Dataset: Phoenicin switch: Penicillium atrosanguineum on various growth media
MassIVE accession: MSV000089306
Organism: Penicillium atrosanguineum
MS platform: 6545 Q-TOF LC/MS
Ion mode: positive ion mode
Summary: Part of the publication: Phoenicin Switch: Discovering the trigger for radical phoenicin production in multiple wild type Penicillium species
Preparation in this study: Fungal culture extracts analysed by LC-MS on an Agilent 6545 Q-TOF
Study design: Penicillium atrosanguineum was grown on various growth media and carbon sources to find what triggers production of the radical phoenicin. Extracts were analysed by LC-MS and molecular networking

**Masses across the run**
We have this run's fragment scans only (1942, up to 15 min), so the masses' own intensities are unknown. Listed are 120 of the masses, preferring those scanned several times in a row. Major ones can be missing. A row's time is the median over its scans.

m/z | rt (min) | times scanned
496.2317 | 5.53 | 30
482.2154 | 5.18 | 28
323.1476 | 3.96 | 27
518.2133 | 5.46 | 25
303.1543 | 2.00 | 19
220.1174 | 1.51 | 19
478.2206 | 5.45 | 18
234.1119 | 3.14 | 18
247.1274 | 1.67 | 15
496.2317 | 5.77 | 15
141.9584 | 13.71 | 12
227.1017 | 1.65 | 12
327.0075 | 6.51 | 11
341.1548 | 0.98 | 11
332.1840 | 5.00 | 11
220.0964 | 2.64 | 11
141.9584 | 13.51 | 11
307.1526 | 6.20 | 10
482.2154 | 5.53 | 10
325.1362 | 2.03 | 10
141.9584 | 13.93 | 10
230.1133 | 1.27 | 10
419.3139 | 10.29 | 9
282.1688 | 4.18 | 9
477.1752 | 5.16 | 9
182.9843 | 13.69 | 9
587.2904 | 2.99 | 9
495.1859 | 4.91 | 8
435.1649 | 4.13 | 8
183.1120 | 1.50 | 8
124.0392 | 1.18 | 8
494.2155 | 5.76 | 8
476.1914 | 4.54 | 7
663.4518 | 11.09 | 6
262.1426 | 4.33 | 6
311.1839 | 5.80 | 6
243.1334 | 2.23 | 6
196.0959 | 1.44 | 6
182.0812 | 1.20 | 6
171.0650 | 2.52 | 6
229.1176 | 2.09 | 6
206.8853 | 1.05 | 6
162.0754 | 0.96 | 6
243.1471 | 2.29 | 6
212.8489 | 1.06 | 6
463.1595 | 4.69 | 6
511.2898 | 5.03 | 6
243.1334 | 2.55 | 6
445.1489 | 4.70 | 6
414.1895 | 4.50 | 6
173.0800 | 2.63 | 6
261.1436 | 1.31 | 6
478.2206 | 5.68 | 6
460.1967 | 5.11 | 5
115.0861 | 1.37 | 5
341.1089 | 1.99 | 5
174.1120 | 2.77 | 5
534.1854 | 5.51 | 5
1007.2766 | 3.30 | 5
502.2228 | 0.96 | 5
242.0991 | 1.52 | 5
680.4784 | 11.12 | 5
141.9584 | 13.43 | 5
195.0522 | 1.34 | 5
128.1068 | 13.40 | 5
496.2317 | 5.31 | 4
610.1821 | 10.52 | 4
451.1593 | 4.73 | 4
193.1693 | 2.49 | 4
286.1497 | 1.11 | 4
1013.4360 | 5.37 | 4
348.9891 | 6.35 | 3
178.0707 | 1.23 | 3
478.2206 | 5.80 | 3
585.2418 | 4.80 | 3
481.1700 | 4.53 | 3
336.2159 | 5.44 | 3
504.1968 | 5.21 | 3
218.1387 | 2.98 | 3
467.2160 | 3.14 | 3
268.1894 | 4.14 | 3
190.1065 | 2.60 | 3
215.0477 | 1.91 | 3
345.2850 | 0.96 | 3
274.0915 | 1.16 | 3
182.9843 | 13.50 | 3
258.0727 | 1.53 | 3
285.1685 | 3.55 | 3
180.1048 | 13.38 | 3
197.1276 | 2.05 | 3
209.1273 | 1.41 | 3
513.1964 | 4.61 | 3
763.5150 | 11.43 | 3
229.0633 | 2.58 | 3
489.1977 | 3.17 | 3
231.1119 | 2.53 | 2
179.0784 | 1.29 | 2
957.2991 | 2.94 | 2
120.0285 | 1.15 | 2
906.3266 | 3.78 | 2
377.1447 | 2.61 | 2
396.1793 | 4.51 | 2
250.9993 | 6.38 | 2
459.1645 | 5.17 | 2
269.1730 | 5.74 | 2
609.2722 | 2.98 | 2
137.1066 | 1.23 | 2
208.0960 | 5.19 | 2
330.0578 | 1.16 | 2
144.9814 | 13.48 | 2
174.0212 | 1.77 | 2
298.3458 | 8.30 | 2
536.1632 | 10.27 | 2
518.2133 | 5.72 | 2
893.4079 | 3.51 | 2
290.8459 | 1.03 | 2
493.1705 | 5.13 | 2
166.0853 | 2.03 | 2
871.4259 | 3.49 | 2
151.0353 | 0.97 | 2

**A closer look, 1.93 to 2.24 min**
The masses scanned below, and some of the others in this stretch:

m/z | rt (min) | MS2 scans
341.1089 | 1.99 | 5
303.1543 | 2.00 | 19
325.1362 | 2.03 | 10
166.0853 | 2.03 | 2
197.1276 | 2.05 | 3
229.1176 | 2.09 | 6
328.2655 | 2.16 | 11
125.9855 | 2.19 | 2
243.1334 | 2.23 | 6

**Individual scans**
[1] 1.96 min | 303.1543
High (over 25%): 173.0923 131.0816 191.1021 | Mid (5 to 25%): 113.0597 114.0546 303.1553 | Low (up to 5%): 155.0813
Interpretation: Likely CC(=O)NC(CCCN(O)C(=O)C=C(C)CCO)C(=O)O (C13H22N2O6, [M+H]+). Confidence 0.72.
Fragment ions: m/z 303.1553 C13H23N2O6+ precursor | m/z 191.1021 C7H15N2O4+ | m/z 173.0923 C7H13N2O3+ | m/z 131.0816 C5H11N2O2+ | m/z 114.0546 C5H8NO2+ | m/z 113.0597 C6H9O2+
Possible structures for C13H22N2O6 [M+H]+ (probability): CC(=O)NC(CCCN(O)C(=O)C=C(C)CCO)C(=O)O 72% | none of these 28%

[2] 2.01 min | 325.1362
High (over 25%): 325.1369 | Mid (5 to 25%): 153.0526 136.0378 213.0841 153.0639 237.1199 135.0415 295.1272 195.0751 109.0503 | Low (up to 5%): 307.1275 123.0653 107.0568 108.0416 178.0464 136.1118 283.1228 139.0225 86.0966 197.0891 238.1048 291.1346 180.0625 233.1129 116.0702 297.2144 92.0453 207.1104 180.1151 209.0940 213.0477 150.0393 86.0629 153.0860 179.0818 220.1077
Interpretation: Elutes with scan 1, and the two masses fit one molecule, C13H22N2O6, as [M+H]+ there and [M+Na]+ here. Likely CC(=O)NC(CCCN(O)C(=O)C=C(C)CCO)C(=O)O (C13H22N2O6, [M+Na]+). Confidence 0.73.
Fragment ions: m/z 325.1369 C13H22N2NaO6+ precursor | m/z 295.1272 C12H20N2NaO5+ (loss of CH2O) | m/z 238.1048 C10H17NNaO4+ (loss of C3H5NO2) | m/z 237.1199 C10H18N2NaO3+ (loss of C3H4O3) | m/z 233.1129 C9H17N2O5+ (loss of C4H5NaO) | m/z 213.0841 C7H14N2NaO4+ | m/z 213.0477 C6H10N2NaO5+ | m/z 207.1104 C9H16N2NaO2+ | m/z 197.0891 C7H14N2NaO3+ | m/z 180.0625 C7H11NNaO3+ | m/z 178.0464 C7H9NNaO3+ | m/z 153.0639 C5H10N2NaO2+ | m/z 153.0526 C6H10NaO3+ | m/z 150.0393 C4H8NO5+ | m/z 136.1118 C9H14N+ | m/z 135.0415 C6H8NaO2+ | m/z 123.0653 C4H11O4+ | m/z 116.0702 C5H10NO2+ | m/z 109.0503 C3H9O4+ | m/z 108.0416 C4H7NNaO+ | m/z 86.0966 C5H12N+
Possible structures for C13H22N2O6 [M+Na]+ (probability): CC(=O)NC(CCCN(O)C(=O)C=C(C)CCO)C(=O)O 73% | none of these 27%

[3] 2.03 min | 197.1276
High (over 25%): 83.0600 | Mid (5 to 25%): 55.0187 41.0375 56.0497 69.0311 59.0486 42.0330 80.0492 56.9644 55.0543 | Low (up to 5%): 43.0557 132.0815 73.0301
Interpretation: Composition C10H17N2O2+; not identified further. This scan alone may not settle the call. Confidence 0.98.
Fragment ions: m/z 132.0815 C9H10N+ | m/z 83.0600 C4H7N2+ | m/z 80.0492 C5H6N+ | m/z 59.0486 C3H7O+ | m/z 56.0497 C3H6N+ | m/z 55.0543 C4H7+ | m/z 55.0187 C3H3O+ | m/z 42.0330 C2H4N+

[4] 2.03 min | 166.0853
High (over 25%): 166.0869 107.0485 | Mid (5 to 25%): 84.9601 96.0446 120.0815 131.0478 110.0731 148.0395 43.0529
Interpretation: [M+H]+ of C9H11NO2; best candidate, uncertain: 3-amino-3-phenylpropionic acid, NC(CC(=O)O)c1ccccc1. Confidence 0.56.
Fragment ions: m/z 166.0869 C9H12NO2+ precursor | m/z 120.0815 C8H10N+ (loss of CH2O2) | m/z 107.0485 C7H7O+ (loss of C2H5NO) | m/z 96.0446 C5H6NO+ (loss of C4H6O)
Possible structures for C9H11NO2 [M+H]+ (probability): 3-amino-3-phenylpropionic acid, NC(CC(=O)O)c1ccccc1 56% | none of these 44%

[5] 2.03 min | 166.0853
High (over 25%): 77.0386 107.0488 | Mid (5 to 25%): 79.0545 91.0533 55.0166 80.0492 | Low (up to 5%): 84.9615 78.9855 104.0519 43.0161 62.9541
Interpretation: Composition C9H12NO2+; not identified further. Confidence 1.00.
Fragment ions: m/z 107.0488 C7H7O+ (loss of C2H5NO) | m/z 91.0533 C7H7+ (loss of C2H5NO2) | m/z 80.0492 C5H6N+ (loss of C4H6O2) | m/z 79.0545 C6H7+ (loss of C3H5NO2) | m/z 77.0386 C6H5+ (loss of C3H7NO2)

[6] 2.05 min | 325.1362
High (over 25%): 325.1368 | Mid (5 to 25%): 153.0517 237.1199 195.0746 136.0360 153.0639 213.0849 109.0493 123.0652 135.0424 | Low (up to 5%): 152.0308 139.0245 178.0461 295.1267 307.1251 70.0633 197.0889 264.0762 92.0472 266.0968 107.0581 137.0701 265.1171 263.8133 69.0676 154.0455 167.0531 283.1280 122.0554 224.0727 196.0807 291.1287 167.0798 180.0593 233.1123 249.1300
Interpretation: Comes out with scan 1, and the two masses fit one molecule, C13H22N2O6, as [M+H]+ there and [M+Na]+ here. Likely CC(=O)NC(CCCN(O)C(=O)C=C(C)CCO)C(=O)O (C13H22N2O6, [M+Na]+). Confidence 0.73.
Fragment ions: m/z 325.1368 C13H22N2NaO6+ precursor | m/z 295.1267 C12H20N2NaO5+ (loss of CH2O) | m/z 283.1280 C13H19N2O5+ | m/z 237.1199 C10H18N2NaO3+ (loss of C3H4O3) | m/z 233.1123 C9H17N2O5+ (loss of C4H5NaO) | m/z 213.0849 C7H14N2NaO4+ | m/z 197.0889 C7H14N2NaO3+ | m/z 195.0746 C7H12N2NaO3+ | m/z 167.0798 C6H12N2NaO2+ | m/z 153.0639 C5H10N2NaO2+ | m/z 153.0517 C6H10NaO3+ | m/z 152.0308 C5H7NNaO3+ | m/z 139.0245 C3H7O6+ | m/z 137.0701 C7H9N2O+ | m/z 136.0360 C5H7NNaO2+ | m/z 135.0424 C6H8NaO2+ | m/z 123.0652 C4H11O4+ | m/z 109.0493 C3H9O4+ | m/z 107.0581 C4H8N2Na+ | m/z 92.0472 C4H7NNa+
Possible structures for C13H22N2O6 [M+Na]+ (probability): CC(=O)NC(CCCN(O)C(=O)C=C(C)CCO)C(=O)O 73% | none of these 27%

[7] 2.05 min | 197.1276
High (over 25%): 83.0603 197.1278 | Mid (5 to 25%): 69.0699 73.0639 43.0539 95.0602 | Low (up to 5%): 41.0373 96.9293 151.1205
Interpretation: C10H17N2O2+; most likely C10H16N2O2 as [M+H]+. No structure assigned. Confidence 0.73. Class: Carboxylic acids and derivatives.
Fragment ions: m/z 197.1278 C10H17N2O2+ precursor | m/z 95.0602 C5H7N2+ | m/z 83.0603 C4H7N2+ | m/z 73.0639 C4H9O+ | m/z 69.0699 C5H9+ | m/z 43.0539 C3H7+

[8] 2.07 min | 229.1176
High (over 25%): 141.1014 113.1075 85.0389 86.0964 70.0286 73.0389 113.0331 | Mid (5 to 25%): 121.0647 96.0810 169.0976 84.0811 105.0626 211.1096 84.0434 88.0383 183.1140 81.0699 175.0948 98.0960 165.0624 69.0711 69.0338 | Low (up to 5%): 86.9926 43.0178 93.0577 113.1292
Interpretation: C10H17N2O4+; most likely C10H16N2O4 as [M+H]+. No structure assigned. Confidence 0.95. Class: Carboxylic acids and derivatives.
Fragment ions: m/z 169.0976 C8H13N2O2+ (loss of C2H4O2) | m/z 141.1014 C7H13N2O+ (loss of C3H4O3) | m/z 121.0647 C8H9O+ | m/z 113.1075 C6H13N2+ | m/z 98.0960 C6H12N+ | m/z 96.0810 C6H10N+ | m/z 88.0383 C3H6NO2+ | m/z 86.0964 C5H12N+ | m/z 85.0389 C3H5N2O+ | m/z 84.0811 C5H10N+ | m/z 84.0434 C4H6NO+ | m/z 81.0699 C6H9+ | m/z 73.0389 C2H5N2O+ | m/z 70.0286 C3H4NO+ | m/z 69.0338 C4H5O+ | m/z 43.0178 C2H3O+
Possible structures for C10H16N2O4 [M+H]+ (probability): 2-(5-butan-2-yl-3,6-dioxopiperazin-2-yl)acetic acid, CCC(C)C1NC(=O)C(CC(=O)O)NC1=O (in silico) 10% | CC(C)CC1NC(=O)C(CC(=O)O)NC1=O 9% | none of these 81%

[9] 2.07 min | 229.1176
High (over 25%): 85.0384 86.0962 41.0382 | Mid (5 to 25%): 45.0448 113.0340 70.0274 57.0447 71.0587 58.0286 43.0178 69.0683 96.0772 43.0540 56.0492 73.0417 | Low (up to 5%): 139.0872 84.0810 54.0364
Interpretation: C10H17N2O4+; most likely C10H16N2O4 as [M+H]+. No structure assigned. Confidence 0.95. Class: Carboxylic acids and derivatives.
Fragment ions: m/z 139.0872 C7H11N2O+ (loss of C3H6O3) | m/z 113.0340 C4H5N2O2+ | m/z 86.0962 C5H12N+ | m/z 84.0810 C5H10N+ | m/z 58.0286 C2H4NO+ | m/z 57.0447 C2H5N2+ | m/z 56.0492 C3H6N+ | m/z 43.0540 C3H7+ | m/z 43.0178 C2H3O+ | m/z 41.0382 C3H5+
Possible structures for C10H16N2O4 [M+H]+ (probability): CC(C)CC1NC(=O)C(CC(=O)O)NC1=O 14% | none of these 86%

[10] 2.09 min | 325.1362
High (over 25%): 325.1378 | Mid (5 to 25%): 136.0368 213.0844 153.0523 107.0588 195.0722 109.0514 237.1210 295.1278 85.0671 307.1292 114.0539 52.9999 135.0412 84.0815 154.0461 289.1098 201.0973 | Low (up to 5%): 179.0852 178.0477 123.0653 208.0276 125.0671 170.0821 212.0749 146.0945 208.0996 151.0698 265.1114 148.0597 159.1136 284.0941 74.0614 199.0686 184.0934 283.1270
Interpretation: Appears at about the same time as scan 1, and the two masses fit one molecule, C13H22N2O6, as [M+H]+ there and [M+Na]+ here. Likely CC(=O)NC(CCCN(O)C(=O)C=C(C)CCO)C(=O)O (C13H22N2O6, [M+Na]+). Confidence 0.71.
Fragment ions: m/z 325.1378 C13H22N2NaO6+ precursor | m/z 283.1270 C11H20N2NaO5+ (loss of C2H2O) | m/z 237.1210 C10H18N2NaO3+ (loss of C3H4O3) | m/z 213.0844 C7H14N2NaO4+ | m/z 199.0686 C6H12N2NaO4+ | m/z 184.0934 C7H15NNaO3+ | m/z 178.0477 C7H9NNaO3+ | m/z 153.0523 C6H10NaO3+ | m/z 148.0597 C5H10NO4+ | m/z 146.0945 C8H13NNa+ | m/z 136.0368 C5H7NNaO2+ | m/z 135.0412 C6H8NaO2+ | m/z 123.0653 C4H11O4+ | m/z 109.0514 C6H7NO+• | m/z 107.0588 C4H8N2Na+ | m/z 84.0815 C5H10N+ | m/z 52.9999 CH2NaO+
Possible structures for C13H22N2O6 [M+Na]+ (probability): CC(=O)NC(CCCN(O)C(=O)C=C(C)CCO)C(=O)O 71% | none of these 29%

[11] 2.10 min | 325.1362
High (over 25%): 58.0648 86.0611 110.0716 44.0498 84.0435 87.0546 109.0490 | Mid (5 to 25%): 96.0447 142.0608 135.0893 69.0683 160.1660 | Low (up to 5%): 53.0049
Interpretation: Elutes with scan 1, and together they fit one molecule, C13H22N2O6, as [M+H]+ there and [M+Na]+ here. Likely CC(=O)NC(CCCN(O)C(=O)C=C(C)CCO)C(=O)O (C13H22N2O6, [M+Na]+). This scan alone may not settle the call. Confidence 0.71.
Fragment ions: m/z 135.0893 C6H12N2Na+ | m/z 109.0490 C3H9O4+ | m/z 96.0447 C5H6NO+ | m/z 87.0546 C3H7N2O+ | m/z 84.0435 C4H6NO+ | m/z 58.0648 C3H8N+ | m/z 44.0498 C2H6N+
Possible structures for C13H22N2O6 [M+Na]+ (probability): CC(=O)NC(CCCN(O)C(=O)C=C(C)CCO)C(=O)O 71% | none of these 29%

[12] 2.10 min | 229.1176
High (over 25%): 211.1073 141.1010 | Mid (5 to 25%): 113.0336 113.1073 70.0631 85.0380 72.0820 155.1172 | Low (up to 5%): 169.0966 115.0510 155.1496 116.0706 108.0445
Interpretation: C10H17N2O4+; most likely C10H16N2O4 as [M+H]+. No structure assigned. Confidence 0.93. Class: Carboxylic acids and derivatives. This scan alone may not settle the call.
Fragment ions: m/z 211.1073 C10H15N2O3+ (loss of H2O) | m/z 169.0966 C8H13N2O2+ (loss of C2H4O2) | m/z 155.1172 C8H15N2O+ (loss of C2H2O3) | m/z 116.0706 C5H10NO2+ | m/z 115.0510 C4H7N2O2+ | m/z 113.1073 C6H13N2+ | m/z 113.0336 C4H5N2O2+ | m/z 108.0445 C6H6NO+
Possible structures for C10H16N2O4 [M+H]+ (probability): CC(C)CC1NC(=O)C(CC(=O)O)NC1=O 39% | 2-(5-butan-2-yl-3,6-dioxopiperazin-2-yl)acetic acid, CCC(C)C1NC(=O)C(CC(=O)O)NC1=O (in silico) 3% | none of these 58%

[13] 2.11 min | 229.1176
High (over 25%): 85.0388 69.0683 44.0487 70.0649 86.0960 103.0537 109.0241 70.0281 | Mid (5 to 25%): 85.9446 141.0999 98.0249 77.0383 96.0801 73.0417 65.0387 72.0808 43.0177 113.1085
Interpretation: C10H17N2O4+; most likely C10H16N2O4 as [M+H]+. No structure assigned. Confidence 0.91. Class: Carboxylic acids and derivatives. This scan alone may not settle the call.
Fragment ions: m/z 103.0537 C8H7+ | m/z 96.0801 C6H10N+ | m/z 86.0960 C5H12N+ | m/z 85.0388 C3H5N2O+ | m/z 77.0383 C6H5+ | m/z 72.0808 C4H10N+ | m/z 70.0649 C4H8N+ | m/z 70.0281 C3H4NO+ | m/z 65.0387 C5H5+ | m/z 44.0487 C2H6N+ | m/z 43.0177 C2H3O+
Possible structures for C10H16N2O4 [M+H]+ (probability): CC(C)CC1NC(=O)C(CC(=O)O)NC1=O 13% | none of these 87%

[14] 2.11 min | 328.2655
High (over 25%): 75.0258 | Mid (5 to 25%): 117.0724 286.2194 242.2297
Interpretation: Losses from the precursor: C3H6 to 286.2194. Tentative formulas, best first: C19H38NOS+ 0.37.

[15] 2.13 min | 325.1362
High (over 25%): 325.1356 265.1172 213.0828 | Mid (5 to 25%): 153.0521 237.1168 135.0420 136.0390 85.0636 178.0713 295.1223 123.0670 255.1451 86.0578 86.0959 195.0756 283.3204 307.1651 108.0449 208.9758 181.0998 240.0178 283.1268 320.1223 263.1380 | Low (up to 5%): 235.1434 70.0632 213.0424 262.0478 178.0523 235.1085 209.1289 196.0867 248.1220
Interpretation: Elutes with scan 1, and together they fit one molecule, C13H22N2O6, as [M+H]+ there and [M+Na]+ here. So this ion is probably C13H22N2NaO6+.

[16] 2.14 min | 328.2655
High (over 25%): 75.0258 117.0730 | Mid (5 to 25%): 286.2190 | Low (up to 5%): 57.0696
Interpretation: Losses from the precursor: C3H6 to 286.2190. Tentative formulas, best first: C19H38NOS+ 0.37.

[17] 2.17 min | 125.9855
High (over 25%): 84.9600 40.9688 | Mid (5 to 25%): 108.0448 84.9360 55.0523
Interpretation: Reads as inorganic or metal-containing ion. This scan alone may not settle the call. Confidence 0.78.

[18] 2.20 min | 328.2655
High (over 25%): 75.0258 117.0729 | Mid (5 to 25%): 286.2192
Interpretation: Losses from the precursor: C3H6 to 286.2192. Tentative formulas, best first: C19H38NOS+ 0.36.

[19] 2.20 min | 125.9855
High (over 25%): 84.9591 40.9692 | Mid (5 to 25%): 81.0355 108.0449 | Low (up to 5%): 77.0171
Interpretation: Reads as inorganic or metal-containing ion. This scan alone may not settle the call. Confidence 0.78.

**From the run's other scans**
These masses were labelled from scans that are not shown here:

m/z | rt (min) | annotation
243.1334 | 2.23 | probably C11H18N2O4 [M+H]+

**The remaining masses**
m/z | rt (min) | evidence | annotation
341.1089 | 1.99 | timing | probably [M+K]+ of the molecule that gives 303.1543 (likely CC(=O)NC(CCCN(O)C(=O)C=C(C)CCO)C(=O)O)
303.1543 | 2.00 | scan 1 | likely CC(=O)NC(CCCN(O)C(=O)C=C(C)CCO)C(=O)O, C13H22N2O6 [M+H]+
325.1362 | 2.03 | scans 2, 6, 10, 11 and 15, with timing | probably [M+Na]+ of the molecule that gives 303.1543 (likely CC(=O)NC(CCCN(O)C(=O)C=C(C)CCO)C(=O)O)
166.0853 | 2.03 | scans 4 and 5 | tentatively 3-amino-3-phenylpropionic acid, C9H11NO2 [M+H]+
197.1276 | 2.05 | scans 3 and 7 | probably C10H16N2O2 [M+H]+
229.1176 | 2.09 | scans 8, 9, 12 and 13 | probably C10H16N2O4 [M+H]+
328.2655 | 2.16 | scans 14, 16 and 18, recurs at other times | unknown (perhaps background, or a peak's tail)
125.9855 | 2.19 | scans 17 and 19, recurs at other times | probably an inorganic or metal-containing ion (perhaps background, or a peak's tail)

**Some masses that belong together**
- At 2.00 min, 3 masses probably come from one molecule, likely CC(=O)NC(CCCN(O)C(=O)C=C(C)CCO)C(=O)O (C13H22N2O6): 303.1543 [M+H]+, 325.1362 [M+Na]+ and 341.1089 [M+K]+.